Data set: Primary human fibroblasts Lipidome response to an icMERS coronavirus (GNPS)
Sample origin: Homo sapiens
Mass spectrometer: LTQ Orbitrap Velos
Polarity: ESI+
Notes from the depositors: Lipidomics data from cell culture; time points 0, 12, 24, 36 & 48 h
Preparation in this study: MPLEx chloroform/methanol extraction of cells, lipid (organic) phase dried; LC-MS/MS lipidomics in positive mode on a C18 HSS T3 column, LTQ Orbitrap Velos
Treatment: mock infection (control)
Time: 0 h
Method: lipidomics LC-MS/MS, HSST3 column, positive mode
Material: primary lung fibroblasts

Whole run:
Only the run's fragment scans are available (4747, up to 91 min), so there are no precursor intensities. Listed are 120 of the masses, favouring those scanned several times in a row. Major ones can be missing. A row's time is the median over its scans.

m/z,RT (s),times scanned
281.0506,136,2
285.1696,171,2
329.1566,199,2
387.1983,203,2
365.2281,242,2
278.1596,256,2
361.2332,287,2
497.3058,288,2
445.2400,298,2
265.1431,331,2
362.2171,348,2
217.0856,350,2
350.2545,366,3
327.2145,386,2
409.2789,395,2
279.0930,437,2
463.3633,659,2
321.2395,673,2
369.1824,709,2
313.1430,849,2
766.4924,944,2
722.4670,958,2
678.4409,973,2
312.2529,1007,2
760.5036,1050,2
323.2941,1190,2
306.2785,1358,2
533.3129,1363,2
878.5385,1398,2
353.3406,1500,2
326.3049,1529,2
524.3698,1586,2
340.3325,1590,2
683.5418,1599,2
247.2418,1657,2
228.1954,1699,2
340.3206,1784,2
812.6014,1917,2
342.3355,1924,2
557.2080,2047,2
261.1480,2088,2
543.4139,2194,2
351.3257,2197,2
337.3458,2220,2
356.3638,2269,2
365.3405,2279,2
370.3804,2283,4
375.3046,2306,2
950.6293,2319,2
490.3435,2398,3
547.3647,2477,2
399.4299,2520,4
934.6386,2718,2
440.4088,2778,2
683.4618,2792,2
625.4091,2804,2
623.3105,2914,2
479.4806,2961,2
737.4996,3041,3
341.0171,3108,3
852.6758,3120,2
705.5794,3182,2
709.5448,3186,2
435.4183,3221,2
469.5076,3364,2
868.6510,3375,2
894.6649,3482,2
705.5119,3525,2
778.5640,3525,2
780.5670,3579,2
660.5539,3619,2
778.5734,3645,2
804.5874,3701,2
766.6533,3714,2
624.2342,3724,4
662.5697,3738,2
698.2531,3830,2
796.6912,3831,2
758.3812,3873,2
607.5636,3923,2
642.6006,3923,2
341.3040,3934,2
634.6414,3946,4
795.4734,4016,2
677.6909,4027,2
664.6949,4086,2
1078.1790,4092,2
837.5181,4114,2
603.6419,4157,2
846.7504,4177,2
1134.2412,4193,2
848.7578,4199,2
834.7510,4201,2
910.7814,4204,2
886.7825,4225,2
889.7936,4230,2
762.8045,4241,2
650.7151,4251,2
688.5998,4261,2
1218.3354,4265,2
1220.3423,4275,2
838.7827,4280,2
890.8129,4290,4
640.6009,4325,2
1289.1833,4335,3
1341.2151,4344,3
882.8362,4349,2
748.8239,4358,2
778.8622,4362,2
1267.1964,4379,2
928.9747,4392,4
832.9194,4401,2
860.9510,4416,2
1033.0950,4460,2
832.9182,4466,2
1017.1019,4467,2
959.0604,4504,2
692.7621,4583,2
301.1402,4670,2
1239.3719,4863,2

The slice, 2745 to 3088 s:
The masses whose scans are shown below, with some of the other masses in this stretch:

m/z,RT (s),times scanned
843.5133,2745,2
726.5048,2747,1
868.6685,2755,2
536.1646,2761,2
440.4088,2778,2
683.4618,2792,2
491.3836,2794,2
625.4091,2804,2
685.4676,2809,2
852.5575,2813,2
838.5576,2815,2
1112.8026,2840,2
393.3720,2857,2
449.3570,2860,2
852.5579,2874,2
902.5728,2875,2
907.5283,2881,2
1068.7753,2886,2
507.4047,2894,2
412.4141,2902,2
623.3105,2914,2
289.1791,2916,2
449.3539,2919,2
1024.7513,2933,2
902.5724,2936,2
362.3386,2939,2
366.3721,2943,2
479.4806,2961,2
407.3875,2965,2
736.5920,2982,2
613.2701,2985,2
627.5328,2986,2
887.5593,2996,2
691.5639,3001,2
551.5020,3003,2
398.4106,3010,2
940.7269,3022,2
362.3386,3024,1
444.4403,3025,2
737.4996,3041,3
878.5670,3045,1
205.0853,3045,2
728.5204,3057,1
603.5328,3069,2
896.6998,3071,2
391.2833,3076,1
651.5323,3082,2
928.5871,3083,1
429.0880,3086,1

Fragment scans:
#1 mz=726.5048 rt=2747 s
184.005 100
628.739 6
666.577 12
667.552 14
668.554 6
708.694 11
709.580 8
Tentative composition C40H73NO8P+. (p = 0.58)

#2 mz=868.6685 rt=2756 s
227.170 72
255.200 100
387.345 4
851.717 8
Ion formula C46H94NO13+; adduct and structure open. A better scan would help confirm this.

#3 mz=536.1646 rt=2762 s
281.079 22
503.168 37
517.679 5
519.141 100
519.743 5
Likely siloxane background ion. A better scan would help confirm this. (p = 0.93)

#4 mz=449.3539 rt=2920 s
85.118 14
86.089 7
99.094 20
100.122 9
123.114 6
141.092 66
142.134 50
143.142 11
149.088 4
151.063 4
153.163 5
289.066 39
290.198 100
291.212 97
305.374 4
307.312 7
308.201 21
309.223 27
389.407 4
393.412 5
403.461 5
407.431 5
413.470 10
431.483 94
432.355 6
Low-mass fragments fit 153.163 C11H21+, 141.092 C8H13O2+. No confident formula. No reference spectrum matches.

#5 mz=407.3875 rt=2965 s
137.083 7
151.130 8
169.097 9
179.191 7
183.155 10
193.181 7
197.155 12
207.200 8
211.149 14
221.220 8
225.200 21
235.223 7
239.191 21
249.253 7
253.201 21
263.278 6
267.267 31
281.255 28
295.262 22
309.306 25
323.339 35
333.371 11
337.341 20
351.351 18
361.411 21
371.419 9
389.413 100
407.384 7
Ion formula C27H51O2+; adduct and structure open. A better scan would help confirm this. Much of the strong signal is not assigned to this ion.

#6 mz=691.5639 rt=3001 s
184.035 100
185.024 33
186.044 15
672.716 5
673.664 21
Formula candidates: C39H80O7P+ 0.13. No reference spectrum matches.

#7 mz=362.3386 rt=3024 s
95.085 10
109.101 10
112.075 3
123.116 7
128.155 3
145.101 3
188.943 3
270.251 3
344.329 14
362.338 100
Level 4: C24H43NO | [M+H]+.
Peak formulas, by exact mass: m/z 95.085 C7H11+; m/z 109.101 C8H13+; m/z 112.075 C6H10NO+; m/z 123.116 C9H15+; m/z 145.101 C11H13+; m/z 344.329 C24H42N+; m/z 362.338 C24H44NO+ (precursor)

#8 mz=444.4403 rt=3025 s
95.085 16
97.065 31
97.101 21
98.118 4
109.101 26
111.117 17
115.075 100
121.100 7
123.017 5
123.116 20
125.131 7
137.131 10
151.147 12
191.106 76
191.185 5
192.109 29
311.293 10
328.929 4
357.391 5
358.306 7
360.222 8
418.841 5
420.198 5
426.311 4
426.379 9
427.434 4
Tentative composition C27H58NO3+. A better scan would help confirm this. (p = 0.70).
Peak formulas, by exact mass: m/z 95.085 C7H11+; m/z 97.065 C6H9O+; m/z 97.101 C7H13+; m/z 109.101 C8H13+; m/z 111.117 C8H15+; m/z 115.075 C6H11O2+; m/z 121.100 C9H13+; m/z 123.116 C9H15+; m/z 137.131 C10H17+; m/z 151.147 C11H19+

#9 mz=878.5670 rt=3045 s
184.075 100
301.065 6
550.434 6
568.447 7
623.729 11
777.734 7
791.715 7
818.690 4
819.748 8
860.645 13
[M+H]+ of PC 44:12, C52H80NO8P (rule-based lipid annotation). Sum composition; the individual chains are not resolved.

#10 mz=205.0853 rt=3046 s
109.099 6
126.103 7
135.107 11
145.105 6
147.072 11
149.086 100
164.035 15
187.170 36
Ion formula C12H13O3+; adduct and structure open. A better scan would help confirm this. Much of the strong signal is not assigned to this ion.

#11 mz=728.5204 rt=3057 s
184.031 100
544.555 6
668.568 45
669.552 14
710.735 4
A weak lead: PC 32:3, C40H74NO8P, [M+H]+. (p = 0.59)

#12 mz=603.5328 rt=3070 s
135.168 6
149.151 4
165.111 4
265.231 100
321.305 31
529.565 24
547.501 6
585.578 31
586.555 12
Tentative composition C39H71O4+.

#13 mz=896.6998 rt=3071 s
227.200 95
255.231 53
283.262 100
Tentatively CCCCCCCCCCCCCCCC(=O)OCCOCCOCCOCCOCCOCCOCCOCCOCCOCCOC(=O)CCCCCCCCCCC or a related isomer (C48H94O13, [M+NH4]+). (p = 0.62). Class: Glycerolipids.
Peak formulas, by exact mass: m/z 227.200 C14H27O2+; m/z 255.231 C16H31O2+; m/z 283.262 C18H35O2+

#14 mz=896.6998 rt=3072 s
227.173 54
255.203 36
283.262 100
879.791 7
Likely CCCCCCCCCCCCCCCC(=O)OCCOCCOCCOCCOCCOCCOCCOCCOCCOCCOC(=O)CCCCCCCCCCC or a close isomer (C48H94O13, [M+NH4]+). A better scan would help confirm this. (p = 0.74).
Peak formulas, by exact mass: m/z 283.262 C18H35O2+

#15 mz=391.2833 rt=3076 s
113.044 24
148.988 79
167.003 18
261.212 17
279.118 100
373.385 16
Tentative composition C24H39O4+. A better scan would help confirm this. Much of the strong signal is not assigned to this ion.

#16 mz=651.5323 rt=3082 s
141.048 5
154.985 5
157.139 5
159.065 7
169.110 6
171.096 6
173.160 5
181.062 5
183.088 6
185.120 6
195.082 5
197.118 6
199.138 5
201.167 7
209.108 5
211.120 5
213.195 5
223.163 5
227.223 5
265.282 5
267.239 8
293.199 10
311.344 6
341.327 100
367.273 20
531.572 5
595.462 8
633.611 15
Ion formula C43H71O4+; adduct and structure open. A better scan would help confirm this. Much of the strong signal is not assigned to this ion.

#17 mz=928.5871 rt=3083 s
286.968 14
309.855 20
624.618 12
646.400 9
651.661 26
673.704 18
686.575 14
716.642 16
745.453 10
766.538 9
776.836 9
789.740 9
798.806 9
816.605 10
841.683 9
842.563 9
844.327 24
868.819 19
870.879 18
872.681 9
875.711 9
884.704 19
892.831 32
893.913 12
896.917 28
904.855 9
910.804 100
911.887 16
Tentative composition C49H87NO13P+. A better scan would help confirm this. Much of the strong signal is not assigned to this ion.

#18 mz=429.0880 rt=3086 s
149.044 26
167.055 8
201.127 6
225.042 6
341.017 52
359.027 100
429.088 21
Likely siloxane background ion. (p = 0.95)

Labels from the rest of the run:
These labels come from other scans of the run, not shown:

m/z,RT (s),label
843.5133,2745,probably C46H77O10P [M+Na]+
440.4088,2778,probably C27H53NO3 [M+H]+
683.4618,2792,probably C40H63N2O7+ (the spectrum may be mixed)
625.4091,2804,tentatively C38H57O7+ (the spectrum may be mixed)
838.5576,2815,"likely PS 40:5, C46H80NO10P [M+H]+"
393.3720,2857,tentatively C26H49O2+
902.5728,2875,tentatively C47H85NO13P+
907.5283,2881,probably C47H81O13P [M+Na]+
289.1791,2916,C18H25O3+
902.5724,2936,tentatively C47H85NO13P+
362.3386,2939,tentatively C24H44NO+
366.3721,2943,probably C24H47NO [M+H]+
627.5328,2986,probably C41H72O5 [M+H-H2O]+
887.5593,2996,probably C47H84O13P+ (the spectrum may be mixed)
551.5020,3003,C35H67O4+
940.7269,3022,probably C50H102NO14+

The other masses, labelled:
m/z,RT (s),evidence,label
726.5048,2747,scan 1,tentatively C40H73NO8P+
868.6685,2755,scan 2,probably C46H94NO13+
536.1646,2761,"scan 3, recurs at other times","probably a siloxane background ion (perhaps background, or a peak's tail)"
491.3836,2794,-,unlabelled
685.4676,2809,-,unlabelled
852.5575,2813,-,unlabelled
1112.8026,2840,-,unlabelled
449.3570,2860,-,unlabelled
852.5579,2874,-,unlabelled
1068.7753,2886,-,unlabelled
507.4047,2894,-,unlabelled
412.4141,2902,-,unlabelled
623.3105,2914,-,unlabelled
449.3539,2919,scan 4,unlabelled
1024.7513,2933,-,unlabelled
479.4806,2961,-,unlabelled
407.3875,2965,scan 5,probably C27H51O2+ (the spectrum may be mixed)
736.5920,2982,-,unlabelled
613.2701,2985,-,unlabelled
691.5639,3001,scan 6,unlabelled
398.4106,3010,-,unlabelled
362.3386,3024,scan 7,probably C24H43NO [M+H]+
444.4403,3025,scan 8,tentatively C27H58NO3+
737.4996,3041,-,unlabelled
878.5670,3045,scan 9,"PC 44:12, C52H80NO8P [M+H]+"
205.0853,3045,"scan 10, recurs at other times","probably C12H13O3+ (the spectrum may be mixed) (perhaps background, or a peak's tail)"
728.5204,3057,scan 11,"tentatively PC 32:3, C40H74NO8P [M+H]+"
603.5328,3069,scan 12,tentatively C39H71O4+
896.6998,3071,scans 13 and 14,"likely CCCCCCCCCCCCCCCC(=O)OCCOCCOCCOCCOCCOCCOCCOCCOCCOCCOC(=O)CCCCCCCCCCC or an isomer, C48H94O13 [M+NH4]+, usually a lab contaminant"
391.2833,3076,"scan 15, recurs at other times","tentatively C24H39O4+ (the spectrum may be mixed) (perhaps background, or a peak's tail)"
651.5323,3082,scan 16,probably C43H71O4+ (the spectrum may be mixed)
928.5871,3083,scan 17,tentatively C49H87NO13P+ (the spectrum may be mixed)
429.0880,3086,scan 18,probably a siloxane background ion